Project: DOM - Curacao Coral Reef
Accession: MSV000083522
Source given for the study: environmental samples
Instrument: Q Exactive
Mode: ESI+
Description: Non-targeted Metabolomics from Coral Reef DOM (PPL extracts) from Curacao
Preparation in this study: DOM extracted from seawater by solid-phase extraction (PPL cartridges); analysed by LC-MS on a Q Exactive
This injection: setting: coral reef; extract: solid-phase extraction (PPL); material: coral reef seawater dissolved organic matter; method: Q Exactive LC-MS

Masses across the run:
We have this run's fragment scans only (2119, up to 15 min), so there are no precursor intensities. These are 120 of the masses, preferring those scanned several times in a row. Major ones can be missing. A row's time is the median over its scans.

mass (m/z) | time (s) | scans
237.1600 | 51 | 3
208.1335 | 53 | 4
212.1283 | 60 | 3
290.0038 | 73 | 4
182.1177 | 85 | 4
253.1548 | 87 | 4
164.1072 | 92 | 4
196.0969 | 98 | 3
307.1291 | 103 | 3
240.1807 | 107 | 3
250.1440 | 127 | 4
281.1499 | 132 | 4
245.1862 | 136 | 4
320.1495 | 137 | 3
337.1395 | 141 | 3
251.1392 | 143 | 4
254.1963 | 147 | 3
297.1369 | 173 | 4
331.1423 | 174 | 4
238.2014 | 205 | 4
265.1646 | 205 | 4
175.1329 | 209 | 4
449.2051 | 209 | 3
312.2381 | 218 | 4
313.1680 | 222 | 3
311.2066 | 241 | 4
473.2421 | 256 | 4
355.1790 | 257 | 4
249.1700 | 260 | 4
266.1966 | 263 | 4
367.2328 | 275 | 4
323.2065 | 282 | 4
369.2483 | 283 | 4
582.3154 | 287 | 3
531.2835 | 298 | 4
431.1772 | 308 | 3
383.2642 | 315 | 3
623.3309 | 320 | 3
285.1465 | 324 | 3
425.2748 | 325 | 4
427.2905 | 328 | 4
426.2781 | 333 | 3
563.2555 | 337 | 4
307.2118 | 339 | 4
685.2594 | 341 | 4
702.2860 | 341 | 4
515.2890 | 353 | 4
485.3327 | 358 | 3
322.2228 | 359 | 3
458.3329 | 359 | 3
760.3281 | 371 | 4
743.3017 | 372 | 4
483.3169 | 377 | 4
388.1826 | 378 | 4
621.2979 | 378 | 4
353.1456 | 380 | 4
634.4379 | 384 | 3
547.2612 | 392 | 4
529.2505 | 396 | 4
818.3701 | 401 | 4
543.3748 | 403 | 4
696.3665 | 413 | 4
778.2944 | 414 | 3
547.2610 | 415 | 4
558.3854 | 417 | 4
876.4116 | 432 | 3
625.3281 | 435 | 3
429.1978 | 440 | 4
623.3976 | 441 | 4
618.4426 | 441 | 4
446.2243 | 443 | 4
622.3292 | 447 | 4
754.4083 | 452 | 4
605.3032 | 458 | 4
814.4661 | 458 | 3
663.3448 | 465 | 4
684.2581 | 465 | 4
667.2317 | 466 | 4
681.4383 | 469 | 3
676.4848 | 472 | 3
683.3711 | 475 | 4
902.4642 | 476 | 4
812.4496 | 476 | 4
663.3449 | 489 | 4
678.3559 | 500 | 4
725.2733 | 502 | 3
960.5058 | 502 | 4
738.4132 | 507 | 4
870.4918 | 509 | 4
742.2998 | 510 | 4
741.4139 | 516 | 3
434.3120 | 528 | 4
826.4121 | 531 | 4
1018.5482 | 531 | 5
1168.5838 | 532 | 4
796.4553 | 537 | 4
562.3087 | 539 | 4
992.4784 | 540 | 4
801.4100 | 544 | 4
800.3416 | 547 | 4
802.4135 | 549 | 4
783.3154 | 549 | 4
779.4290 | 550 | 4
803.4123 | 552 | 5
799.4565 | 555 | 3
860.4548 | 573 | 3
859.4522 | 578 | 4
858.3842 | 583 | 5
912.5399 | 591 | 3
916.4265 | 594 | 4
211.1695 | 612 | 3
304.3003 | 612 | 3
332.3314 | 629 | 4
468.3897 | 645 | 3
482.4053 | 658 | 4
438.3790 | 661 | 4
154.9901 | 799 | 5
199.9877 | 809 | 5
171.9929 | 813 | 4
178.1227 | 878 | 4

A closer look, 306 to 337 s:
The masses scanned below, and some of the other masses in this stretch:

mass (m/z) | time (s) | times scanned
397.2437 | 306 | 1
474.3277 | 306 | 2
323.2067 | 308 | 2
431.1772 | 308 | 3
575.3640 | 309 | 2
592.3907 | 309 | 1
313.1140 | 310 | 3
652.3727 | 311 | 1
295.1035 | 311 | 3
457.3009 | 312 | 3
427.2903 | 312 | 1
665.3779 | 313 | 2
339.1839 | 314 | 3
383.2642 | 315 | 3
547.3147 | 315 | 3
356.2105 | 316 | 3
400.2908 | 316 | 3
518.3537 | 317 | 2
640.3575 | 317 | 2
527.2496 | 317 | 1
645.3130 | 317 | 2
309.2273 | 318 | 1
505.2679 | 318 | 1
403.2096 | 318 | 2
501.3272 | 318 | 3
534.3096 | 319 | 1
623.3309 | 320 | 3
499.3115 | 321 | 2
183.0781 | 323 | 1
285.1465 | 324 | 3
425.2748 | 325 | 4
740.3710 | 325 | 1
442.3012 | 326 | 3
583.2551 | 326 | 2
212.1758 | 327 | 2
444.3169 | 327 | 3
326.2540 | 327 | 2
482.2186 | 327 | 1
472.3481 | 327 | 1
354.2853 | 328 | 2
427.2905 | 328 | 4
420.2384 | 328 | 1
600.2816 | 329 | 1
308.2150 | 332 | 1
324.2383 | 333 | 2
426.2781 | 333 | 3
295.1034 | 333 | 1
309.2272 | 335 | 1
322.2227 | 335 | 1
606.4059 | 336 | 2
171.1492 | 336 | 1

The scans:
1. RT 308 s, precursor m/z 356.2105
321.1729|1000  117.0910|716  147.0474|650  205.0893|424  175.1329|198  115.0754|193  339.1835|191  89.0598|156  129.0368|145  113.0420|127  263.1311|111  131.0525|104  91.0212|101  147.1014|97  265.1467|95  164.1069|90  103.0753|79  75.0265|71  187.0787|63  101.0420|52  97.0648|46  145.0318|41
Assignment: Likely formula C15H30O6S ([M+NH4]+, ion C15H34NO6S+).
Assigned peaks: 75.0265 C3H7S+ | 89.0598 C4H9O2+ | 91.0212 C3H7OS+ | 97.0648 C6H9O+ | 101.0420 C5H9S+ | 103.0753 C5H11O2+ | 113.0420 C6H9S+ | 115.0754 C6H11O2+ | 117.0910 C6H13O2+ | 129.0368 C6H9OS+ | 131.0525 C6H11OS+ | 145.0318 C6H9O2S+ | 147.0474 C6H11O2S+ | 147.1014 C7H15O3+ | 164.1069 C10H14NO+ | 175.1329 C9H19O3+ | 187.0787 C9H15O2S+ | 263.1311 C12H23O4S+ | 265.1467 C12H25O4S+ (loss of C3H9NO2) | 321.1729 C15H29O5S+ (loss of H2O + NH3) | 339.1835 C15H31O6S+ (loss of NH3)

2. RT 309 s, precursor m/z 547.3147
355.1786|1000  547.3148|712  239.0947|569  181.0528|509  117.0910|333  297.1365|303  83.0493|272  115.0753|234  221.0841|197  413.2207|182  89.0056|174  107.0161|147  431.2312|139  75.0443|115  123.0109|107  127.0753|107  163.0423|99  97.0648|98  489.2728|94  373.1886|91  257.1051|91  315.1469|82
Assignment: Low-mass fragments fit 127.0753 C7H11O2+, 117.0910 C6H13O2+, 115.0753 C6H11O2+, 97.0648 C6H9O+, 83.0493 C5H7O+, 75.0443 C3H7O2+. Tentative formulas, best first: C24H51O11S+ 0.17. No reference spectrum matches.

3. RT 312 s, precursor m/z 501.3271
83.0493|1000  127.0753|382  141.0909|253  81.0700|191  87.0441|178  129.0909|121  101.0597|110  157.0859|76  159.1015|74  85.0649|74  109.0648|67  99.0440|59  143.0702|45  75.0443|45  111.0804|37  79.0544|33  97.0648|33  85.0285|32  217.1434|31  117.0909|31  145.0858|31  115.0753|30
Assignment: Best ion formula, uncertain: C23H49O11+. Another ion of the same compound would help confirm this.
Assigned peaks: 75.0443 C3H7O2+ | 81.0700 C6H9+ | 83.0493 C5H7O+ | 85.0649 C5H9O+ | 87.0441 C4H7O2+ | 99.0440 C5H7O2+ | 101.0597 C5H9O2+ | 109.0648 C7H9O+ | 127.0753 C7H11O2+ | 129.0909 C7H13O2+ | 141.0909 C8H13O2+ | 143.0702 C7H11O3+ | 157.0859 C8H13O3+ | 159.1015 C8H15O3+

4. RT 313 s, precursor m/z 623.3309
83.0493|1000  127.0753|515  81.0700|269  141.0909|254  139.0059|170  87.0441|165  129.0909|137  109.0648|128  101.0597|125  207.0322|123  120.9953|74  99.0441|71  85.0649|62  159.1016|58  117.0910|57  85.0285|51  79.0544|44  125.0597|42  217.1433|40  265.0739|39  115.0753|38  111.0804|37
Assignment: Low-mass fragments fit 159.1016 C8H15O3+, 141.0909 C8H13O2+, 129.0909 C7H13O2+, 127.0753 C7H11O2+, 117.0910 C6H13O2+, 109.0648 C7H9O+, 101.0597 C5H9O2+, 99.0441 C5H7O2+, 87.0441 C4H7O2+, 85.0649 C5H9O+, 85.0285 C4H5O2+, 83.0493 C5H7O+, 81.0700 C6H9+. Formula: undetermined. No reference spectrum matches.

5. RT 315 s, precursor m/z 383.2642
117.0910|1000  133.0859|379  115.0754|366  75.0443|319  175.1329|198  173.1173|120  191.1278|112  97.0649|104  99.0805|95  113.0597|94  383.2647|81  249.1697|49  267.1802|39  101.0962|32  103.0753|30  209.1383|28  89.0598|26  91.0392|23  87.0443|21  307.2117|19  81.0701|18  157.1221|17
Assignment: Likely formula C18H38O8 ([M+H]+, ion C18H39O8+). Likely class: Organooxygen compounds.
Assigned peaks: 75.0443 C3H7O2+ | 97.0649 C6H9O+ | 99.0805 C6H11O+ | 113.0597 C6H9O2+ | 115.0754 C6H11O2+ | 117.0910 C6H13O2+ | 133.0859 C6H13O3+ | 173.1173 C9H17O3+ | 175.1329 C9H19O3+ | 191.1278 C9H19O4+ | 249.1697 C12H25O5+ | 383.2647 precursor

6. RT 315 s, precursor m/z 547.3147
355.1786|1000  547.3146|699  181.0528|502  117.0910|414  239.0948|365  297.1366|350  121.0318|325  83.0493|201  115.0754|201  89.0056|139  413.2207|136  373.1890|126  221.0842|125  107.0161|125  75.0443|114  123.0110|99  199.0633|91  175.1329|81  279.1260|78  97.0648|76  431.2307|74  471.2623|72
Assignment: Low-mass fragments fit 117.0910 C6H13O2+, 115.0754 C6H11O2+, 97.0648 C6H9O+, 83.0493 C5H7O+, 75.0443 C3H7O2+. Tentative formulas, best first: C24H51O11S+ 0.13. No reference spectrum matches.

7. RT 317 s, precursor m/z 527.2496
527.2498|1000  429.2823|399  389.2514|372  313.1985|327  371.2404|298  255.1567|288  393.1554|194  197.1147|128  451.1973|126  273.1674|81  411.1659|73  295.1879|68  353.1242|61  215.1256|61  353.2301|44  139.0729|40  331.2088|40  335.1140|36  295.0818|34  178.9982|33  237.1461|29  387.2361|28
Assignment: Likely formula C21H44O11S ([M+Na]+, ion C21H44NaO11S+). Another ion of the same compound would help confirm this.
Assigned peaks: 139.0729 C6H12NaO2+ | 197.1147 C9H18NaO3+ | 215.1256 C9H20NaO4+ | 255.1567 C12H24NaO4+ | 295.0818 C9H20NaO7S+ | 313.1985 C15H30NaO5+ | 331.2088 C15H32NaO6+ | 335.1140 C12H24NaO7S+ | 353.1242 C12H26NaO8S+ | 371.2404 C18H36NaO6+ | 387.2361 C18H36NaO7+ | 389.2514 C18H38NaO7+ | 393.1554 C15H30NaO8S+ | 411.1659 C15H32NaO9S+ | 429.2823 C21H42NaO7+ (loss of H2O4S) | 451.1973 C18H36NaO9S+ (loss of C3H8O2) | 527.2498 precursor

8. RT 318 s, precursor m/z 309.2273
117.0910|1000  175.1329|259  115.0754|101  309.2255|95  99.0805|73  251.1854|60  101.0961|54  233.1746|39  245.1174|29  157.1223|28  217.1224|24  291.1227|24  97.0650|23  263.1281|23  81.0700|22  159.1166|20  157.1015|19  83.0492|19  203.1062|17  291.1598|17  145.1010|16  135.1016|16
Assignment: Likely formula C15H32O6 ([M+H]+, ion C15H33O6+). Likely class: Organooxygen compounds.
Assigned peaks: 99.0805 C6H11O+ | 101.0961 C6H13O+ | 115.0754 C6H11O2+ | 117.0910 C6H13O2+ | 175.1329 C9H19O3+ | 251.1854 C12H27O5+ (loss of C3H6O) | 309.2255 precursor
Structure candidates for C15H32O6 [M+H]+, most likely first: PPG (5), CC(O)COC(C)COC(C)COC(C)COC(C)CO 20% | OCCCOCCCOCCCOCCCOCCCO 10% | CC(O)COCC(C)OC(C)COCC(C)OC(C)CO 8% | CC(O)COC(C)COCC(C)OCC(C)OCC(C)O 5% | CC(O)COCC(C)OCC(C)OCC(C)OCC(C)O (in silico) 3% | none of these 54%

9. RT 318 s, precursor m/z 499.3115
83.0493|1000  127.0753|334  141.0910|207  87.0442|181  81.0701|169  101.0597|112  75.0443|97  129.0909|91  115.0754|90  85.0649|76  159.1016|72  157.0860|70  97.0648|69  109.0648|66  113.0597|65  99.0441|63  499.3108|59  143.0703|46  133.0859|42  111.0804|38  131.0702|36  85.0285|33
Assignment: Tentative formulas, best first: C23H47O11+ 0.72. Top candidate: [M+H]+ of C23H46O11. If C23H47O11+: assigned ions: 159.1016 C8H15O3+, 157.0860 C8H13O3+, 143.0703 C7H11O3+, 141.0910 C8H13O2+, 133.0859 C6H13O3+, 129.0909 C7H13O2+, 127.0753 C7H11O2+, 115.0754 C6H11O2+, 113.0597 C6H9O2+, 109.0648 C7H9O+, 101.0597 C5H9O2+, 99.0441 C5H7O2+, 97.0648 C6H9O+, 87.0442 C4H7O2+, 85.0649 C5H9O+, 83.0493 C5H7O+, 81.0701 C6H9+, 75.0443 C3H7O2+. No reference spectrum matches.

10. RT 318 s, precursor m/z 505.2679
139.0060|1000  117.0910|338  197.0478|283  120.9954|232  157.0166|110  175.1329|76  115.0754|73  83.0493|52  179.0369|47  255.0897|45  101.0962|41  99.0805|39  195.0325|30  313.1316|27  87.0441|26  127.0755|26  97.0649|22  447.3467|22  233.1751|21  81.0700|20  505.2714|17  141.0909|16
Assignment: Appears at about the same time as scan 7, and the two masses fit one molecule, C21H44O11S, as [M+Na]+ there and [M+H]+ here. The ion is then C21H45O11S+.
Assigned peaks: 83.0493 C5H7O+ | 101.0962 C6H13O+ | 115.0754 C6H11O2+ | 117.0910 C6H13O2+ | 120.9954 C3H5O3S+ | 139.0060 C3H7O4S+ | 157.0166 C3H9O5S+ | 175.1329 C9H19O3+ | 179.0369 C6H11O4S+ | 197.0478 C6H13O5S+ | 255.0897 C9H19O6S+ | 505.2714 precursor

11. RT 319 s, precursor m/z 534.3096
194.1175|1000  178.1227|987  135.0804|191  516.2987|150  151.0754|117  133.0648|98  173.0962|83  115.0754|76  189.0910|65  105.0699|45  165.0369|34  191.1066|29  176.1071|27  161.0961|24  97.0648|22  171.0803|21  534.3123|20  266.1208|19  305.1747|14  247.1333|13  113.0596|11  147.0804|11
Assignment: Formula only (level 4): C26H47NO8S, [M+H]+.
Assigned peaks: 105.0699 C8H9+ | 115.0754 C6H11O2+ | 133.0648 C9H9O+ | 135.0804 C9H11O+ | 151.0754 C9H11O2+ | 173.0962 C12H13O+ | 178.1227 C11H16NO+ | 189.0910 C12H13O2+ | 194.1175 C11H16NO2+ | 516.2987 C26H46NO7S+ (loss of H2O) | 534.3123 precursor

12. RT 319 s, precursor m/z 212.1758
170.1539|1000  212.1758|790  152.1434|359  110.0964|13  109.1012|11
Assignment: Likely formula C11H21N3O ([M+H]+, ion C11H22N3O+).
Assigned peaks: 152.1434 C10H18N+ (loss of CH4N2O) | 170.1539 C10H20NO+ (loss of CH2N2) | 212.1758 precursor

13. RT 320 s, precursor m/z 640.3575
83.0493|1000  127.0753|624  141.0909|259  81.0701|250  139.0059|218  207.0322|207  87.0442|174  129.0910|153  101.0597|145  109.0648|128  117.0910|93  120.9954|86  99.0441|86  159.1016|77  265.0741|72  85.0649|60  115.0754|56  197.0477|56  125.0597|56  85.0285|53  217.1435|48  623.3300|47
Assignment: Best ion formula, uncertain: C26H58NO14S+.
Assigned peaks: 81.0701 C6H9+ | 83.0493 C5H7O+ | 85.0285 C4H5O2+ | 85.0649 C5H9O+ | 87.0442 C4H7O2+ | 99.0441 C5H7O2+ | 101.0597 C5H9O2+ | 109.0648 C7H9O+ | 115.0754 C6H11O2+ | 117.0910 C6H13O2+ | 120.9954 C3H5O3S+ | 125.0597 C7H9O2+ | 127.0753 C7H11O2+ | 129.0910 C7H13O2+ | 139.0059 C3H7O4S+ | 141.0909 C8H13O2+ | 159.1016 C8H15O3+ | 197.0477 C6H13O5S+ | 207.0322 C7H11O5S+ | 217.1435 C11H21O4+ | 265.0741 C10H17O6S+ | 623.3300 C26H55O14S+ (loss of NH3)

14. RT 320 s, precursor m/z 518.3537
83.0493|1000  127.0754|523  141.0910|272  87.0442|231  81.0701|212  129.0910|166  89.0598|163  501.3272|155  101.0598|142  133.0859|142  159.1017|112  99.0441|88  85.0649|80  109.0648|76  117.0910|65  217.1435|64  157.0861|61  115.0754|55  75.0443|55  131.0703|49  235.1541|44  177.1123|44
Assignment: Likely formula C23H48O11 ([M+NH4]+, ion C23H52NO11+).
Assigned peaks: 75.0443 C3H7O2+ | 81.0701 C6H9+ | 83.0493 C5H7O+ | 85.0649 C5H9O+ | 87.0442 C4H7O2+ | 89.0598 C4H9O2+ | 99.0441 C5H7O2+ | 101.0598 C5H9O2+ | 109.0648 C7H9O+ | 115.0754 C6H11O2+ | 117.0910 C6H13O2+ | 127.0754 C7H11O2+ | 129.0910 C7H13O2+ | 131.0703 C6H11O3+ | 133.0859 C6H13O3+ | 141.0910 C8H13O2+ | 157.0861 C8H13O3+ | 159.1017 C8H15O3+ | 177.1123 C8H17O4+ | 217.1435 C11H21O4+ | 235.1541 C11H23O5+ | 501.3272 C23H49O11+ (loss of NH3)

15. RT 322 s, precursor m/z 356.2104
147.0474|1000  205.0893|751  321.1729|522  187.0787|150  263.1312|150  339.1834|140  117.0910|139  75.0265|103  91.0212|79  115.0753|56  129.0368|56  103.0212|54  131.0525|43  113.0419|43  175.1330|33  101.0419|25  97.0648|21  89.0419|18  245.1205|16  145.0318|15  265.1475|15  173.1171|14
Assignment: Likely formula C15H30O6S ([M+NH4]+, ion C15H34NO6S+).
Assigned peaks: 75.0265 C3H7S+ | 91.0212 C3H7OS+ | 103.0212 C4H7OS+ | 113.0419 C6H9S+ | 115.0753 C6H11O2+ | 117.0910 C6H13O2+ | 129.0368 C6H9OS+ | 131.0525 C6H11OS+ | 147.0474 C6H11O2S+ | 187.0787 C9H15O2S+ | 263.1312 C12H23O4S+ | 321.1729 C15H29O5S+ (loss of H2O + NH3) | 339.1834 C15H31O6S+ (loss of NH3)

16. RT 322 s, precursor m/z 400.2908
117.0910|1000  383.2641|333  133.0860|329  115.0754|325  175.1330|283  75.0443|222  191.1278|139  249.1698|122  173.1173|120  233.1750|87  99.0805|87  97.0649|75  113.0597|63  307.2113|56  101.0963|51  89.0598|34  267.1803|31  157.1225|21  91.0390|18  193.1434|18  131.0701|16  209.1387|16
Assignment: Elutes with scan 5, and the two masses fit one molecule, C18H38O8, as [M+H]+ there and [M+NH4]+ here. That would make the ion C18H42NO8+.
Assigned peaks: 75.0443 C3H7O2+ | 97.0649 C6H9O+ | 99.0805 C6H11O+ | 101.0963 C6H13O+ | 113.0597 C6H9O2+ | 115.0754 C6H11O2+ | 117.0910 C6H13O2+ | 133.0860 C6H13O3+ | 173.1173 C9H17O3+ | 175.1330 C9H19O3+ | 191.1278 C9H19O4+ | 307.2113 C15H31O6+ | 383.2641 C18H39O8+ (loss of NH3)
Structure candidates for C18H38O8 [M+NH4]+, most likely first: CC(CO)OCC(C)OCC(C)OCC(C)OCC(C)OCC(O)CO (in silico) 7% | CC(O)COC(C)COC(C)COC(C)COC(C)COCC(O)CO (in silico) 4% | none of these 89%

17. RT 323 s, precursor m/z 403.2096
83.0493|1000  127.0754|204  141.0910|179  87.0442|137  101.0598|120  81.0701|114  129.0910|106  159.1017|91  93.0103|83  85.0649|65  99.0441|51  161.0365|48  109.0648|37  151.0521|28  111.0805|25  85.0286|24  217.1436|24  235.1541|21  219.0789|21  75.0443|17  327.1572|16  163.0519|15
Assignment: Best ion formula, uncertain: C17H36ClO8+.
Assigned peaks: 81.0701 C6H9+ | 83.0493 C5H7O+ | 85.0649 C5H9O+ | 87.0442 C4H7O2+ | 93.0103 C3H6ClO+ | 99.0441 C5H7O2+ | 101.0598 C5H9O2+ | 127.0754 C7H11O2+ | 129.0910 C7H13O2+ | 141.0910 C8H13O2+ | 159.1017 C8H15O3+ | 161.0365 C7H10ClO2+
Structure candidates for C17H35ClO8 [M+H]+, most likely first: CC(O)COCC(COCC(C)O)(COCC(C)O)COCC(O)CCl (in silico) 10% | none of these 90%

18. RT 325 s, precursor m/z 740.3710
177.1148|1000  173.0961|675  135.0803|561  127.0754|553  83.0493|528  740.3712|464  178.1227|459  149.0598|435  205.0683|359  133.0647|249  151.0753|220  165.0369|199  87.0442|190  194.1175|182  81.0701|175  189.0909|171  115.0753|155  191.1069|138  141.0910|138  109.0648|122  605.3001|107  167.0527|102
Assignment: Low-mass fragments fit 141.0910 C8H13O2+, 135.0803 C9H11O+, 127.0754 C7H11O2+, 115.0753 C6H11O2+, 109.0648 C7H9O+, 87.0442 C4H7O2+, 83.0493 C5H7O+, 81.0701 C6H9+. Formula: undetermined. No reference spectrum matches.

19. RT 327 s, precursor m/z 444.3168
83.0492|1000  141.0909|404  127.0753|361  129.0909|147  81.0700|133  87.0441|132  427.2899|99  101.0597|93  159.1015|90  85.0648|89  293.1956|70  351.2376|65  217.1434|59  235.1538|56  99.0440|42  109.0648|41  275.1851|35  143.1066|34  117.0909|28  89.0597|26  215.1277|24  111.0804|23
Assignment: Tentatively CC(O)COCC(COCC(C)O)(COCC(C)O)COCC(C)OCC(C)O or a related isomer (C20H42O9, [M+NH4]+).
Assigned peaks: 81.0700 C6H9+ | 83.0492 C5H7O+ | 85.0648 C5H9O+ | 87.0441 C4H7O2+ | 99.0440 C5H7O2+ | 101.0597 C5H9O2+ | 109.0648 C7H9O+ | 127.0753 C7H11O2+ | 129.0909 C7H13O2+ | 141.0909 C8H13O2+ | 159.1015 C8H15O3+ | 217.1434 C11H21O4+ | 235.1538 C11H23O5+ | 351.2376 C17H35O7+ | 427.2899 C20H43O9+ (loss of NH3)
Structure candidates for C20H42O9 [M+NH4]+, most likely first: CC(O)COCC(COCC(C)O)(COCC(C)O)COCC(C)OCC(C)O 33% | CC(O)COCC(CO)(COCC(C)OCC(C)O)COCC(C)OCC(C)O 14% | none of these 53%

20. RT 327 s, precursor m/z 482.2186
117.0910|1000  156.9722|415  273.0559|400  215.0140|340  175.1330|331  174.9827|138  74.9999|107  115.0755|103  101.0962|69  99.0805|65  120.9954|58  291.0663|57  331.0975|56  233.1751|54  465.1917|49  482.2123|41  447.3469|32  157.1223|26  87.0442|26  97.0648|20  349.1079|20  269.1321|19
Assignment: Low-mass fragments fit 117.0910 C6H13O2+, 115.0755 C6H11O2+, 101.0962 C6H13O+, 99.0805 C6H11O+. Formula: undetermined. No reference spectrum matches.

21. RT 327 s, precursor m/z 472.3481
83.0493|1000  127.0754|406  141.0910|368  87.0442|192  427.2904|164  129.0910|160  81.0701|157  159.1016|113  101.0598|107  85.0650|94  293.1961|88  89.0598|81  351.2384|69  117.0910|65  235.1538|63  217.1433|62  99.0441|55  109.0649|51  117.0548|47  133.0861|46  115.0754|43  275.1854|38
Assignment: Best ion formula, uncertain: C22H50NO9+.
Assigned peaks: 81.0701 C6H9+ | 83.0493 C5H7O+ | 85.0650 C5H9O+ | 87.0442 C4H7O2+ | 89.0598 C4H9O2+ | 99.0441 C5H7O2+ | 101.0598 C5H9O2+ | 109.0649 C7H9O+ | 115.0754 C6H11O2+ | 117.0548 C5H9O3+ | 117.0910 C6H13O2+ | 127.0754 C7H11O2+ | 129.0910 C7H13O2+ | 133.0861 C6H13O3+ | 141.0910 C8H13O2+ | 159.1016 C8H15O3+ | 217.1433 C11H21O4+ | 235.1538 C11H23O5+ | 427.2904 C20H43O9+ (loss of C2H7N)

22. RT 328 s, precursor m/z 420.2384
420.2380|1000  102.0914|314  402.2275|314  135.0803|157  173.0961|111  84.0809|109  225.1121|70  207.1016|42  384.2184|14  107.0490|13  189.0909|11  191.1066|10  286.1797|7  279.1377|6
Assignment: Likely formula C23H33NO6 ([M+H]+, ion C23H34NO6+). Likely class: Benzene and substituted derivatives.
Assigned peaks: 84.0809 C5H10N+ | 102.0914 C5H12NO+ | 107.0490 C7H7O+ | 135.0803 C9H11O+ | 173.0961 C12H13O+ | 207.1016 C12H15O3+ | 225.1121 C12H17O4+ | 384.2184 C23H30NO4+ (loss of 2 H2O) | 402.2275 C23H32NO5+ (loss of H2O) | 420.2380 precursor

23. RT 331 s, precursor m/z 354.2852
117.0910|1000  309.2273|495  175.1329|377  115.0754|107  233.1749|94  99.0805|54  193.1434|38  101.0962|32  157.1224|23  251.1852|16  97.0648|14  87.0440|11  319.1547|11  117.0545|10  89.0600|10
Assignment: Likely formula C17H36O6 ([M+NH4]+, ion C17H40NO6+).
Assigned peaks: 99.0805 C6H11O+ | 115.0754 C6H11O2+ | 117.0910 C6H13O2+ | 175.1329 C9H19O3+ | 309.2273 C15H33O6+ (loss of C2H7N)
Structure candidates for C17H36O6 [M+NH4]+, most likely first: CCOCC(C)OCC(C)OCC(C)OCC(C)OCC(C)O 43% | CCOC(C)COC(C)COC(C)COC(C)COC(C)CO 11% | CCOCCCOCCCOCCCOCCCOCCCO (in silico) 3% | none of these 43%

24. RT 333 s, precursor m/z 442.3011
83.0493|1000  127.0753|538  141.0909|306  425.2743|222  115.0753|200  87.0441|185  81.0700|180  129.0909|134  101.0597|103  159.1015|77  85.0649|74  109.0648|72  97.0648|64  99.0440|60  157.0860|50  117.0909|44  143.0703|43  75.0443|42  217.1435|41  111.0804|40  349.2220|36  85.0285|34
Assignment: Likely formula C20H40O9 ([M+NH4]+, ion C20H44NO9+).
Assigned peaks: 75.0443 C3H7O2+ | 81.0700 C6H9+ | 83.0493 C5H7O+ | 85.0649 C5H9O+ | 87.0441 C4H7O2+ | 97.0648 C6H9O+ | 99.0440 C5H7O2+ | 101.0597 C5H9O2+ | 109.0648 C7H9O+ | 111.0804 C7H11O+ | 115.0753 C6H11O2+ | 117.0909 C6H13O2+ | 127.0753 C7H11O2+ | 129.0909 C7H13O2+ | 141.0909 C8H13O2+ | 143.0703 C7H11O3+ | 157.0860 C8H13O3+ | 159.1015 C8H15O3+ | 217.1435 C11H21O4+ | 425.2743 C20H41O9+ (loss of NH3)

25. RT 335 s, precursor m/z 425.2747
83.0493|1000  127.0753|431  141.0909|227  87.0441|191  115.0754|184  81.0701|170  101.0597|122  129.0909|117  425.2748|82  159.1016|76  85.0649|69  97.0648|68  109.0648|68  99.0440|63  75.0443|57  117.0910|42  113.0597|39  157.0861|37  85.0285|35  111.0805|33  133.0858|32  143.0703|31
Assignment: Appears at about the same time as scan 24, and together they fit one molecule, C20H40O9, as [M+NH4]+ there and [M+H]+ here. So this ion is probably C20H41O9+.
Assigned peaks: 75.0443 C3H7O2+ | 81.0701 C6H9+ | 83.0493 C5H7O+ | 85.0649 C5H9O+ | 87.0441 C4H7O2+ | 97.0648 C6H9O+ | 99.0440 C5H7O2+ | 101.0597 C5H9O2+ | 109.0648 C7H9O+ | 115.0754 C6H11O2+ | 117.0910 C6H13O2+ | 127.0753 C7H11O2+ | 129.0909 C7H13O2+ | 141.0909 C8H13O2+ | 159.1016 C8H15O3+ | 425.2748 precursor

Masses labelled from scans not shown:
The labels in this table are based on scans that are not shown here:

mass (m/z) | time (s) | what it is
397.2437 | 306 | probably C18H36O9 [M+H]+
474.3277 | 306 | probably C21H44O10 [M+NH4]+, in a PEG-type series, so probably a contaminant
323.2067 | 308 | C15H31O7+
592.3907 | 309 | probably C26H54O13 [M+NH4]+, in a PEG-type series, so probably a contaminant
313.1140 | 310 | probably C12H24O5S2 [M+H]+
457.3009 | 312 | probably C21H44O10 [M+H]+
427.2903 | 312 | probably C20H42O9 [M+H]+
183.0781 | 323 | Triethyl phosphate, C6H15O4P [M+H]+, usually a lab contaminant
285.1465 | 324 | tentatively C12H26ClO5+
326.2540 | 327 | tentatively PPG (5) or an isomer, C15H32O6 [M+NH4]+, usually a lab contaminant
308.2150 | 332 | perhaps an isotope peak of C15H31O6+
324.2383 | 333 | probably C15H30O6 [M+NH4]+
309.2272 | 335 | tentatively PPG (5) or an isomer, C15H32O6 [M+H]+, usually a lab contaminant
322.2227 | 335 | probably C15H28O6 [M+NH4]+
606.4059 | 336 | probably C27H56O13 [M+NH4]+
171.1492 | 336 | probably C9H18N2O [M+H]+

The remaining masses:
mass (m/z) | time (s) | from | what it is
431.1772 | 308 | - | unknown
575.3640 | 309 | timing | probably [M+H]+ of the molecule that gives 592.3907 (C26H54O13), in a PEG-type series, so probably a contaminant
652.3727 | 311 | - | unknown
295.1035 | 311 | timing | probably [M+H-H2O]+ of the molecule that gives 313.1140 (C12H24O5S2)
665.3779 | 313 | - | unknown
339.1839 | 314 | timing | probably [M+H]+ of the molecule that gives 356.2105 (C15H30O6S)
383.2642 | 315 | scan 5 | probably C18H38O8 [M+H]+
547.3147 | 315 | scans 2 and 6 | unknown
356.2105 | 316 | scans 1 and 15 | probably C15H30O6S [M+NH4]+
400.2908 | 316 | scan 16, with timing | probably [M+NH4]+ of the molecule that gives 383.2642 (C18H38O8)
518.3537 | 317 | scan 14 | probably C23H48O11 [M+NH4]+, in a PEG-type series, so probably a contaminant
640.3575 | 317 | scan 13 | tentatively C26H58NO14S+
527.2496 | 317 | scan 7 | probably C21H44O11S [M+Na]+
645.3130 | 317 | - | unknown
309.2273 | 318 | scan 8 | probably C15H32O6 [M+H]+
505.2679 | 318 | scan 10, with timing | probably [M+H]+ of the molecule that gives 527.2496 (C21H44O11S)
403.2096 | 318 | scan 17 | tentatively C17H36ClO8+
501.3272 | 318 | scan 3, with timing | probably [M+H]+ of the molecule that gives 518.3537 (C23H48O11), in a PEG-type series, so probably a contaminant
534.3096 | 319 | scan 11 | probably C26H47NO8S [M+H]+
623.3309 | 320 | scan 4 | unknown
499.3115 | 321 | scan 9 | unknown
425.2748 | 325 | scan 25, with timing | probably [M+H]+ of the molecule that gives 442.3012 (C20H40O9)
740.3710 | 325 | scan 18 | unknown
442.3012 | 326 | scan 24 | probably C20H40O9 [M+NH4]+
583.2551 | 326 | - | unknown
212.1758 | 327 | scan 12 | probably C11H21N3O [M+H]+
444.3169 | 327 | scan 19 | tentatively CC(O)COCC(COCC(C)O)(COCC(C)O)COCC(C)OCC(C)O or an isomer, C20H42O9 [M+NH4]+, usually a lab contaminant
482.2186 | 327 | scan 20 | unknown
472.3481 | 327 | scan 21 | tentatively C22H50NO9+
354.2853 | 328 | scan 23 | probably C17H36O6 [M+NH4]+
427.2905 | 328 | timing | probably [M+H]+ of the molecule that gives 444.3169 (tentatively CC(O)COCC(COCC(C)O)(COCC(C)O)COCC(C)OCC(C)O or an isomer), usually a lab contaminant
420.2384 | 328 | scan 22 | probably C23H33NO6 [M+H]+
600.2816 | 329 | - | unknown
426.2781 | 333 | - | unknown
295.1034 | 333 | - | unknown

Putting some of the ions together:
- At 309 s, 2 masses probably come from one molecule, C26H54O13, in a PEG-type series, so probably a contaminant: 592.3907 [M+NH4]+ and 575.3640 [M+H]+.
- At 310 s, 2 masses probably come from one molecule, C12H24O5S2: 313.1140 [M+H]+ and 295.1035 [M+H-H2O]+.
- At 315 s, 2 masses probably come from one molecule, C18H38O8: 383.2642 [M+H]+ and 400.2908 [M+NH4]+.
- At 316 s, 2 masses probably come from one molecule, C15H30O6S: 356.2105 [M+NH4]+ and 339.1839 [M+H]+.
- At 317 s, 2 masses probably come from one molecule, C23H48O11, in a PEG-type series, so probably a contaminant: 518.3537 [M+NH4]+ and 501.3272 [M+H]+.
- At 317 s, 2 masses probably come from one molecule, C21H44O11S: 527.2496 [M+Na]+ and 505.2679 [M+H]+.
- At 326 s, 2 masses probably come from one molecule, C20H40O9: 442.3012 [M+NH4]+ and 425.2748 [M+H]+.
- At 327 s, 2 masses probably come from one molecule, tentatively CC(O)COCC(COCC(C)O)(COCC(C)O)COCC(C)OCC(C)O or an isomer (C20H42O9), usually a lab contaminant: 444.3169 [M+NH4]+ and 427.2905 [M+H]+.